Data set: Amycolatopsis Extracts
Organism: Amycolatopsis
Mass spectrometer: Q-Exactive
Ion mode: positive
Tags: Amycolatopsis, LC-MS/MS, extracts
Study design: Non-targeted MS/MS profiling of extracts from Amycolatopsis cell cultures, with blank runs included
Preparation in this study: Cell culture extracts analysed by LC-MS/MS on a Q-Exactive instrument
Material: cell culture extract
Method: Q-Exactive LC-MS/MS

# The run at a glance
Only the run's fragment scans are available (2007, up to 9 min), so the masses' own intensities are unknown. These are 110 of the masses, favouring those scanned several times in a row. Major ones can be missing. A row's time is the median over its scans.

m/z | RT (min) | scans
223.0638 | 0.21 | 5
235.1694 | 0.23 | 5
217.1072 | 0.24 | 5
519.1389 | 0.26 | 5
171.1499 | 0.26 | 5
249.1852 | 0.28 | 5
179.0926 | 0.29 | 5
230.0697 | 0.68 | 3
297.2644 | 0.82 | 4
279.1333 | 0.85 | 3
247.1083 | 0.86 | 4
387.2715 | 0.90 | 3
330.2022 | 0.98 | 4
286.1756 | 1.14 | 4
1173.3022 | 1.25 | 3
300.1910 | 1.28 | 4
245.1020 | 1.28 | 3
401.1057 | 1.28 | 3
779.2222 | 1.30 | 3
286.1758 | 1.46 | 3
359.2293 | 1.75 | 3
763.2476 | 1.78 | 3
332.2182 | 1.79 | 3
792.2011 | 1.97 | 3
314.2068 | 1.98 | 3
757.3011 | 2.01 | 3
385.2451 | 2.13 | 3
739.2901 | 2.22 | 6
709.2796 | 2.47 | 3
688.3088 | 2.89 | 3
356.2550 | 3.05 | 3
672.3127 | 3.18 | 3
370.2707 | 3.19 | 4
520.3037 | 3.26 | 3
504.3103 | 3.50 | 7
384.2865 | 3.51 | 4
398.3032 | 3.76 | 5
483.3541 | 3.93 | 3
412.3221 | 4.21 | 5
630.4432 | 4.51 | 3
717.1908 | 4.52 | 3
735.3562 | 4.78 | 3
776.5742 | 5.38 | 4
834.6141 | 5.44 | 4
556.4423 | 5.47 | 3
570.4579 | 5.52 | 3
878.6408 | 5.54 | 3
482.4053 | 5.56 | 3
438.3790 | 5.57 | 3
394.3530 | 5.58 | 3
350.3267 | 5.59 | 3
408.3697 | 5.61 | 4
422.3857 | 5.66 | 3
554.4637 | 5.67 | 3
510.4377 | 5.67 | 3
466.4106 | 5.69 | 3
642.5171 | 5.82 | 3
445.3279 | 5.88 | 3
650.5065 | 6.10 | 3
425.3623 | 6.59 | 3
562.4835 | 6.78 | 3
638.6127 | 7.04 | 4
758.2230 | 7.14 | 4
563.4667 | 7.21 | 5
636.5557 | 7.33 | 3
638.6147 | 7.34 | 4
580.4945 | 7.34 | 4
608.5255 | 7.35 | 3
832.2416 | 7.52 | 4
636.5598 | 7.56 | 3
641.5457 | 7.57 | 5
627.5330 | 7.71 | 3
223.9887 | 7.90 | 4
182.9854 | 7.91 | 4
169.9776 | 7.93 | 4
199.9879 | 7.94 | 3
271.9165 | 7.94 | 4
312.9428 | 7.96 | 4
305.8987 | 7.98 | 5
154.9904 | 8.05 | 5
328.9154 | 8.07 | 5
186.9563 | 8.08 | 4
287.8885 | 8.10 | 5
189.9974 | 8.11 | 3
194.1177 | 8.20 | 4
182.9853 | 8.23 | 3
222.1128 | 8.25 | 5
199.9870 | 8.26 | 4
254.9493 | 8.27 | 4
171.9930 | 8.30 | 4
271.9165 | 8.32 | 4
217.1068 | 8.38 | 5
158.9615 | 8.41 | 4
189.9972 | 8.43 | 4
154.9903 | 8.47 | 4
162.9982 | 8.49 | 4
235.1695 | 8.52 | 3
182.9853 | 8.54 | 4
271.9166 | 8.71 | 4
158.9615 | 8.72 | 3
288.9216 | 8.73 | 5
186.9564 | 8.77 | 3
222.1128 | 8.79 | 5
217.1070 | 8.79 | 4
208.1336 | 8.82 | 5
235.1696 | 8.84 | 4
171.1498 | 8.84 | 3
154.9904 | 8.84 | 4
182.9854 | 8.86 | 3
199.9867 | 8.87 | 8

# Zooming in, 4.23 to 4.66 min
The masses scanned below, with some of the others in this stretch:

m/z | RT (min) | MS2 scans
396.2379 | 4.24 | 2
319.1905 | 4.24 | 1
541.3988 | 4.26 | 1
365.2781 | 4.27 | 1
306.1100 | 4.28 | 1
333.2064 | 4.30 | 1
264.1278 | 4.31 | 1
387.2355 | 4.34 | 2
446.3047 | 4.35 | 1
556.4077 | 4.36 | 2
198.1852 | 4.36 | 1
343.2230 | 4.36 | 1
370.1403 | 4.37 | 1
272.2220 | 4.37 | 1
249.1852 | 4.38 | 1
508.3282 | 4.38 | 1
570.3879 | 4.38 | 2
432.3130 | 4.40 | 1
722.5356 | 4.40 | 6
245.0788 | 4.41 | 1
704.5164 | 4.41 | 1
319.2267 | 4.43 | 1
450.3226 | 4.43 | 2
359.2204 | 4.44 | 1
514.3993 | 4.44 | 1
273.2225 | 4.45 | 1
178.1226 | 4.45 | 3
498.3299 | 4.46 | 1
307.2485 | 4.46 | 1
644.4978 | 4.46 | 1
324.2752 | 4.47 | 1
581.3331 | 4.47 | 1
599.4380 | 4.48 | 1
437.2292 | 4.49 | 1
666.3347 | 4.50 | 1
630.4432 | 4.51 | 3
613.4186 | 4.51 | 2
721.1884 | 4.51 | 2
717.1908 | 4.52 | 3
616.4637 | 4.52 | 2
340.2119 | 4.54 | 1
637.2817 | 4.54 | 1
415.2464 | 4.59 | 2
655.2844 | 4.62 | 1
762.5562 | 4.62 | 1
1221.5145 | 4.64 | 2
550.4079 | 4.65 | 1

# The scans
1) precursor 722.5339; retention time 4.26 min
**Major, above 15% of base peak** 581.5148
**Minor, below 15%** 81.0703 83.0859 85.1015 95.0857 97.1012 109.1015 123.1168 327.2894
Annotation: Tentative composition C38H77NO9P+. Confidence 0.65.
Assigned peaks: 81.0703: C6H9+; 83.0859: C6H11+; 85.1015: C6H13+; 95.0857: C7H11+; 97.1012: C7H13+; 109.1015: C8H13+; 123.1168: C9H15+; 327.2894: C20H39O3+; 581.5148: C36H69O5+

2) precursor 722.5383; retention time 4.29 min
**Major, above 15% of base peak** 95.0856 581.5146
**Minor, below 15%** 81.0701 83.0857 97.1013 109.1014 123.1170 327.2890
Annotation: Tentative composition C38H77NO9P+. Confidence 0.65.
Assigned peaks: 81.0701: C6H9+; 83.0857: C6H11+; 95.0856: C7H11+; 97.1013: C7H13+; 109.1014: C8H13+; 123.1170: C9H15+; 327.2890: C20H39O3+; 581.5146: C36H69O5+

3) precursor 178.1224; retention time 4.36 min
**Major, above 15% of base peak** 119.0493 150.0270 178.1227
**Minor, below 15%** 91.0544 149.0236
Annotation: Composition C11H16NO+; not identified further. Confidence 1.00.
Candidates for C11H16NO [M]+, with the chance of each: trimethyl(phenacyl)azanium, C[N+](C)(C)CC(=O)c1ccccc1 31%; something else 69%
Assigned peaks: 91.0544: C7H7+ (C4H9NO lost); 119.0493: C8H7O+ (C3H9N lost); 178.1227: precursor

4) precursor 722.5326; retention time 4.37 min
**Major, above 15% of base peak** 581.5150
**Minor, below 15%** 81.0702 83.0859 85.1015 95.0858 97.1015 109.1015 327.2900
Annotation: Tentative composition C38H77NO9P+. Confidence 0.65.
Assigned peaks: 81.0702: C6H9+; 83.0859: C6H11+; 85.1015: C6H13+; 95.0858: C7H11+; 97.1015: C7H13+; 109.1015: C8H13+; 327.2900: C20H39O3+; 581.5150: C36H69O5+

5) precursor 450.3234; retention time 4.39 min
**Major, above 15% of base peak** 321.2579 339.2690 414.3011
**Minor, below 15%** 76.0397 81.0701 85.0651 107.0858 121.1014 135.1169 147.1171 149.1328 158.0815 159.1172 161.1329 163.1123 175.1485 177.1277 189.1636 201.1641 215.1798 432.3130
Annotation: [M+H]+ of Glycoursodeoxycholic acid (C26H43NO5); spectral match. OC1CC2CC(O)CCC2(C)C2CCC3(C)C(C(C)CCC(=O)NCC(=O)O)CCC3C12 Isomers are not excluded.
Assigned peaks: 76.0397: C2H6NO2+; 81.0701: C6H9+; 85.0651: C5H9O+; 107.0858: C8H11+; 121.1014: C9H13+; 135.1169: C10H15+; 147.1171: C11H15+; 149.1328: C11H17+; 158.0815: C7H12NO3+ from *C(C)CCC(=O)NCC(=O)O; 159.1172: C12H15+; 161.1329: C12H17+; 163.1123: C11H15O+; 175.1485: C13H19+; 177.1277: C12H17O+; 189.1636: C14H21+; 201.1641: C15H21+; 215.1798: C16H23+; 321.2579: C24H33+; 339.2690: C24H35O+; 414.3011: C26H40NO3+ (2 H2O lost); 432.3130: C26H42NO4+ (H2O lost)

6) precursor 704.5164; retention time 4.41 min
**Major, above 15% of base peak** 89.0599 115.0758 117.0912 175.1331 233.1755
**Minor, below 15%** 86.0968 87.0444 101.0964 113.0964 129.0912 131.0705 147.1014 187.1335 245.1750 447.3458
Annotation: Fragments with one fitting formula: 115.0758 C6H11O2+, 113.0964 C7H13O+, 101.0964 C6H13O+, 89.0599 C4H9O2+, 87.0444 C4H7O2+, 86.0968 C5H12N+. Commonly read as 89.0599 (polyethylene glycol unit), though other structures fit. No formula scored well. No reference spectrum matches.

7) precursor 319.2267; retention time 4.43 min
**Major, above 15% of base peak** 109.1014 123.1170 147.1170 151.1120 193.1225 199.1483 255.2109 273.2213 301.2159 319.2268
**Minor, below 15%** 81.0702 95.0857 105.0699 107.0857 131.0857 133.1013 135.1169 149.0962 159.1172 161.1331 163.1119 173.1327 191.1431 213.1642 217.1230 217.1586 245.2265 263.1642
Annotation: Composition C20H31O3+; not identified further. Confidence 1.00.
Assigned peaks: 81.0702: C6H9+; 95.0857: C7H11+; 105.0699: C8H9+; 107.0857: C8H11+; 109.1014: C8H13+; 123.1170: C9H15+; 131.0857: C10H11+; 133.1013: C10H13+; 135.1169: C10H15+; 147.1170: C11H15+; 149.0962: C10H13O+; 151.1120: C10H15O+; 159.1172: C12H15+; 161.1331: C12H17+; 163.1119: C11H15O+; 173.1327: C13H17+; 191.1431: C13H19O+; 193.1225: C12H17O2+; 199.1483: C15H19+; 213.1642: C16H21+; 217.1230: C14H17O2+; 217.1586: C15H21O+; 245.2265: C18H29+ (C2H2O3 lost); 255.2109: C19H27+ (CH2O2 + H2O lost); 263.1642: C16H23O3+ (C4H8 lost); 273.2213: C19H29O+ (CH2O2 lost); 301.2159: C20H29O2+ (H2O lost); 319.2268: precursor

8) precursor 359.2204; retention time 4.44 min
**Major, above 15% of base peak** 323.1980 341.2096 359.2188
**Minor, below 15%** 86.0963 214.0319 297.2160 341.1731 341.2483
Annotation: Likely CC(C)=CCCC(=CCCC(C)=CCCC(=CCO)CO)C(=O)O (C20H32O4, [M+Na]+). Confidence 0.81.
Candidates for C20H32O4 [M+Na]+, with the chance of each: CC(C)=CCCC(=CCCC(C)=CCCC(=CCO)CO)C(=O)O 81%; something else 19%
Assigned peaks: 341.2096: C20H30NaO3+ (H2O lost); 359.2188: precursor

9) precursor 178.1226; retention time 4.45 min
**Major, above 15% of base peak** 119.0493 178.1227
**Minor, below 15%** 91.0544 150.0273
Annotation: Composition C11H16NO+; not identified further. Confidence 1.00.
Assigned peaks: 91.0544: C7H7+ (C4H9NO lost); 119.0493: C8H7O+ (C3H9N lost); 178.1227: precursor

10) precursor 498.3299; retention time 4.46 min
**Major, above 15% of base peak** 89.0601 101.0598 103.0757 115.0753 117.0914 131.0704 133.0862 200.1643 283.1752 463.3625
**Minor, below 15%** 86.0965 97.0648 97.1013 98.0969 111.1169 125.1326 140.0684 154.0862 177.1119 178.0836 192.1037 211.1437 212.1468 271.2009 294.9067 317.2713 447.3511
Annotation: Fragments with one fitting formula: 133.0862 C6H13O3+, 125.1326 C9H17+, 117.0914 C6H13O2+, 111.1169 C8H15+, 103.0757 C5H11O2+, 97.1013 C7H13+, 89.0601 C4H9O2+, 86.0965 C5H12N+. Commonly read as 133.0862 (polyethylene glycol unit), 89.0601 (polyethylene glycol unit), though other structures fit. No formula scored well. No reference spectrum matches.

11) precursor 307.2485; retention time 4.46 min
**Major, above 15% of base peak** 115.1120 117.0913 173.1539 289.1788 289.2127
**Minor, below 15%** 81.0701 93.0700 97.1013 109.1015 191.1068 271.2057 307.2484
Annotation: Likely formula C16H34O5 ([M+H]+, ion C16H35O5+). Confidence 0.98.
Assigned peaks: 81.0701: C6H9+; 93.0700: C7H9+; 97.1013: C7H13+; 109.1015: C8H13+; 115.1120: C7H15O+; 117.0913: C6H13O2+; 173.1539: C10H21O2+; 307.2484: precursor

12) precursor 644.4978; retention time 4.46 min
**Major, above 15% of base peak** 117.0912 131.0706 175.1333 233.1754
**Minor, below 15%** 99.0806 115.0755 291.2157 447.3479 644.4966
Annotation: Likely formula C32H66O11 ([M+NH4]+, ion C32H70NO11+). Confidence 0.75.
Candidates for C32H66O11 [M+NH4]+, with the chance of each: CCOC(C)COC(C)COC(C)COC(C)COC(C)COC(C)COC(C)COC(C)COC(C)COC(C)CO 23%; CCOCC(C)OCC(C)OCC(C)OCC(C)OCC(C)OCC(C)OCC(C)OCC(C)OCC(C)OCC(C)O (in silico) 5%; something else 72%
Assigned peaks: 99.0806: C6H11O+; 115.0755: C6H11O2+; 117.0912: C6H13O2+; 131.0706: C6H11O3+; 175.1333: C9H19O3+; 233.1754: C12H25O4+; 291.2157: C15H31O5+; 644.4966: precursor

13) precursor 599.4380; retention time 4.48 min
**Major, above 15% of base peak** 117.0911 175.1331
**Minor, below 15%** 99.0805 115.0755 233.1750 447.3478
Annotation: Tentatively PPG (10), CC(O)COC(C)COC(C)COC(C)COC(C)COC(C)COC(C)COC(C)COC(C)COC(C)CO (C30H62O11, [M+H]+). Confidence 0.51. Class: Organooxygen compounds.
Candidates for C30H62O11 [M+H]+, with the chance of each: PPG (10), CC(O)COC(C)COC(C)COC(C)COC(C)COC(C)COC(C)COC(C)COC(C)COC(C)CO 51%; CC(O)COC(C)COC(C)COC(C)COC(C)COCC(C)OCC(C)OCC(C)OCC(C)OCC(C)O 9%; something else 40%
Assigned peaks: 99.0805: C6H11O+; 115.0755: C6H11O2+; 117.0911: C6H13O2+; 175.1331: C9H19O3+; 233.1750: C12H25O4+

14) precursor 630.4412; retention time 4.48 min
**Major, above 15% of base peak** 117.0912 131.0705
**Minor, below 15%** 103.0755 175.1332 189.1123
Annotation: Likely formula C30H60O12 ([M+NH4]+, ion C30H64NO12+). Confidence 0.96.
Candidates for C30H60O12 [M+NH4]+, with the chance of each: CC(O)COC(C)COC(C)COC(C)COC(C)COC(C)COC(C)COC(C)COC(C)COC(C)C(=O)O (in silico) 9%; CC(O)COC(C)COC(C)COC(C)COC(C)COC(C)COC(C)COC(C)COC(C)COCCC(=O)O 6%; something else 85%
Assigned peaks: 103.0755: C5H11O2+; 117.0912: C6H13O2+; 131.0705: C6H11O3+; 175.1332: C9H19O3+; 189.1123: C9H17O4+

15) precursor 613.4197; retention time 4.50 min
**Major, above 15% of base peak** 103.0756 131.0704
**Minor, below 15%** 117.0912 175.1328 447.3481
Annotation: Elutes with scan 14, and the two masses fit one molecule, C30H60O12, as [M+NH4]+ there and [M+H]+ here. So this ion is probably C30H61O12+.
Candidates for C30H60O12 [M+H]+, with the chance of each: CC(O)COC(C)COC(C)COC(C)COC(C)COC(C)COC(C)COC(C)COC(C)COC(C)C(=O)O (in silico) 14%; CC(O)COC(C)COC(C)COC(C)COC(C)COC(C)COC(C)COC(C)COC(C)COCCC(=O)O 12%; something else 74%
Assigned peaks: 103.0756: C5H11O2+; 117.0912: C6H13O2+; 131.0704: C6H11O3+; 175.1328: C9H19O3+; 447.3481: C28H47O4+

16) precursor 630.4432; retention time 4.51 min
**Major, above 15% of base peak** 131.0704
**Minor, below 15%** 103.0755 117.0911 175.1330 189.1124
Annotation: Likely formula C30H60O12 ([M+NH4]+, ion C30H64NO12+). Confidence 0.96.
Candidates for C30H60O12 [M+NH4]+, with the chance of each: CC(O)COC(C)COC(C)COC(C)COC(C)COC(C)COC(C)COC(C)COC(C)COC(C)C(=O)O (in silico) 9%; CC(O)COC(C)COC(C)COC(C)COC(C)COC(C)COC(C)COC(C)COC(C)COCCC(=O)O 6%; something else 85%
Assigned peaks: 103.0755: C5H11O2+; 117.0911: C6H13O2+; 131.0704: C6H11O3+; 175.1330: C9H19O3+; 189.1124: C9H17O4+

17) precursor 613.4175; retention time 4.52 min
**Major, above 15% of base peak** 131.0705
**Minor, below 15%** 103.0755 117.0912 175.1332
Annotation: Appears at about the same time as scan 14, and together they fit one molecule, C30H60O12, as [M+NH4]+ there and [M+H]+ here. So this ion is probably C30H61O12+.
Candidates for C30H60O12 [M+H]+, with the chance of each: CC(O)COC(C)COC(C)COC(C)COC(C)COC(C)COC(C)COC(C)COC(C)COC(C)C(=O)O (in silico) 14%; CC(O)COC(C)COC(C)COC(C)COC(C)COC(C)COC(C)COC(C)COC(C)COCCC(=O)O 12%; something else 74%
Assigned peaks: 103.0755: C5H11O2+; 117.0912: C6H13O2+; 131.0705: C6H11O3+; 175.1332: C9H19O3+

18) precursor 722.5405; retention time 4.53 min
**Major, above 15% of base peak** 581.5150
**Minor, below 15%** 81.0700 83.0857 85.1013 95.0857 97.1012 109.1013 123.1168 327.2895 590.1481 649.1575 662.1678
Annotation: Fragments with one fitting formula: 109.1013 C8H13+, 97.1012 C7H13+, 95.0857 C7H11+, 85.1013 C6H13+, 83.0857 C6H11+, 81.0700 C6H9+. Candidate ion formulas, none certain: C38H76NO11+ 0.21. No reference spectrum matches.

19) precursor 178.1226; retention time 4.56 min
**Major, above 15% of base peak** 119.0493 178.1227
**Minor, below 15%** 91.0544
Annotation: Composition C11H16NO+; not identified further. Confidence 0.99.
Assigned peaks: 91.0544: C7H7+ (C4H9NO lost); 119.0493: C8H7O+ (C3H9N lost); 178.1227: precursor

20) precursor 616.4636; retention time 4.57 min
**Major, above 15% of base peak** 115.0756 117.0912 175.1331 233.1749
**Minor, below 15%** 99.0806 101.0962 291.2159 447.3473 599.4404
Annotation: Elutes with scan 13, and the two masses fit one molecule, C30H62O11, as [M+H]+ there and [M+NH4]+ here. PPG (10), CC(O)COC(C)COC(C)COC(C)COC(C)COC(C)COC(C)COC(C)COC(C)COC(C)CO or a close isomer (C30H62O11, [M+NH4]+). Confidence 0.95.
Candidates for C30H62O11 [M+NH4]+, with the chance of each: PPG (10), CC(O)COC(C)COC(C)COC(C)COC(C)COC(C)COC(C)COC(C)COC(C)COC(C)CO 48%; CC(O)COC(C)COC(C)COC(C)COC(C)COCC(C)OCC(C)OCC(C)OCC(C)OCC(C)O 10%; something else 42%
Assigned peaks: 99.0806: C6H11O+; 101.0962: C6H13O+; 115.0756: C6H11O2+; 117.0912: C6H13O2+; 175.1331: C9H19O3+; 233.1749: C12H25O4+; 291.2159: C15H31O5+; 599.4404: C30H63O11+ (NH3 lost)

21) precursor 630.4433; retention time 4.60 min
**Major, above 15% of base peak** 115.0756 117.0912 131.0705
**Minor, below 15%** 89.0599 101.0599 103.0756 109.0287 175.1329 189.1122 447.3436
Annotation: Likely formula C30H60O12 ([M+NH4]+, ion C30H64NO12+). Confidence 0.93.
Candidates for C30H60O12 [M+NH4]+, with the chance of each: CC(O)COC(C)COC(C)COC(C)COC(C)COC(C)COC(C)COC(C)COC(C)COC(C)C(=O)O (in silico) 9%; CC(O)COC(C)COC(C)COC(C)COC(C)COC(C)COC(C)COC(C)COC(C)COCCC(=O)O 6%; something else 85%
Assigned peaks: 89.0599: C4H9O2+; 101.0599: C5H9O2+; 103.0756: C5H11O2+; 109.0287: C6H5O2+; 115.0756: C6H11O2+; 117.0912: C6H13O2+; 131.0705: C6H11O3+; 175.1329: C9H19O3+; 189.1122: C9H17O4+

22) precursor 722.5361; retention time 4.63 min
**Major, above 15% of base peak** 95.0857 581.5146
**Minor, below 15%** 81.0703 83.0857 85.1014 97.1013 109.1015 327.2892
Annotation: Tentative composition C38H77NO9P+. Confidence 0.65.
Assigned peaks: 81.0703: C6H9+; 83.0857: C6H11+; 85.1014: C6H13+; 95.0857: C7H11+; 97.1013: C7H13+; 109.1015: C8H13+; 327.2892: C20H39O3+; 581.5146: C36H69O5+

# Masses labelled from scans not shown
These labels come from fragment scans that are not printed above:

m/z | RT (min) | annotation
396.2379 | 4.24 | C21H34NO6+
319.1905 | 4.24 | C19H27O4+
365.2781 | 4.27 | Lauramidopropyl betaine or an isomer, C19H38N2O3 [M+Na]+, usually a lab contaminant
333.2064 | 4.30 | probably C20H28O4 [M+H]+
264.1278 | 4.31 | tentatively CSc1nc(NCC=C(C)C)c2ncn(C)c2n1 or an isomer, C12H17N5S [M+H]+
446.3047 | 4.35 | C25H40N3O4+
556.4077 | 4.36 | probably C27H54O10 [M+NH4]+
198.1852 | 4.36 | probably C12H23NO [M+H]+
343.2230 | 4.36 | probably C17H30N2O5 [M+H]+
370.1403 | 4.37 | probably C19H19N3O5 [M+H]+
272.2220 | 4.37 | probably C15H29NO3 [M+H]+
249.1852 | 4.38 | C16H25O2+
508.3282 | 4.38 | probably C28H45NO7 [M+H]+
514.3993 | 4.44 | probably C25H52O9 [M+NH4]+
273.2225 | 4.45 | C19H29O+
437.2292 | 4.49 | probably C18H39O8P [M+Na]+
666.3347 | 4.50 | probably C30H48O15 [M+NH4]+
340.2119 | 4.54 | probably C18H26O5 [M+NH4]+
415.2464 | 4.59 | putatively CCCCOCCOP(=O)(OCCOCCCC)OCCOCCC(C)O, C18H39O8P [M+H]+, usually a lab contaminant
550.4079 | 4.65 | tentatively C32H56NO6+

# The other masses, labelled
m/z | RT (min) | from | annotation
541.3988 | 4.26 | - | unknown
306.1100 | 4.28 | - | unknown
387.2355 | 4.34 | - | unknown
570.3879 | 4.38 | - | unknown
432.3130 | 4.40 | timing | probably [M+H-H2O]+ of the molecule that gives 450.3226 (putatively Glycoursodeoxycholic acid)
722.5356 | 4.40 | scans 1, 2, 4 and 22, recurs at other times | tentatively C38H77NO9P+ (perhaps background, or a peak's tail)
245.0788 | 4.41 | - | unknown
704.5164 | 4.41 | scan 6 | unknown
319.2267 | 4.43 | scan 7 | C20H31O3+
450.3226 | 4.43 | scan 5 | putatively Glycoursodeoxycholic acid, C26H43NO5 [M+H]+
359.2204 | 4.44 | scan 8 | likely CC(C)=CCCC(=CCCC(C)=CCCC(=CCO)CO)C(=O)O, C20H32O4 [M+Na]+
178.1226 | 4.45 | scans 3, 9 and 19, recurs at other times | C11H16NO+ (perhaps background, or a peak's tail)
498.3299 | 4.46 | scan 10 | unknown
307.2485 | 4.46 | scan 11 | probably C16H34O5 [M+H]+
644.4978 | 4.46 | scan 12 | probably C32H66O11 [M+NH4]+
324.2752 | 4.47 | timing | probably [M+NH4]+ of the molecule that gives 307.2485 (C16H34O5)
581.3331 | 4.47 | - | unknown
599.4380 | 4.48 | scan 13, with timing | probably [M+H]+ of the molecule that gives 616.4637 (PPG (10) or an isomer), usually a lab contaminant
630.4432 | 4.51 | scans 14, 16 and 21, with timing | probably [M+NH4]+ of the molecule that gives 613.4186 (C30H60O12)
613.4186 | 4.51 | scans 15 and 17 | probably C30H60O12 [M+H]+
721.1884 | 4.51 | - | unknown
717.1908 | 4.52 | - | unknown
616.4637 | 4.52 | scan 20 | PPG (10) or an isomer, C30H62O11 [M+NH4]+, usually a lab contaminant
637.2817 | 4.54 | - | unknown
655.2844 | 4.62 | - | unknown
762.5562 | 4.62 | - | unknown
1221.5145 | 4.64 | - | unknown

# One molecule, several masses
- At 4.43 min, 2 masses probably come from one molecule, putatively Glycoursodeoxycholic acid (C26H43NO5): 450.3226 [M+H]+ and 432.3130 [M+H-H2O]+.
- At 4.46 min, 2 masses probably come from one molecule, C16H34O5: 307.2485 [M+H]+ and 324.2752 [M+NH4]+.
- At 4.51 min, 2 masses probably come from one molecule, C30H60O12: 613.4186 [M+H]+ and 630.4432 [M+NH4]+.
- At 4.52 min, 2 masses probably come from one molecule, PPG (10) or an isomer (C30H62O11), usually a lab contaminant: 616.4637 [M+NH4]+ and 599.4380 [M+H]+.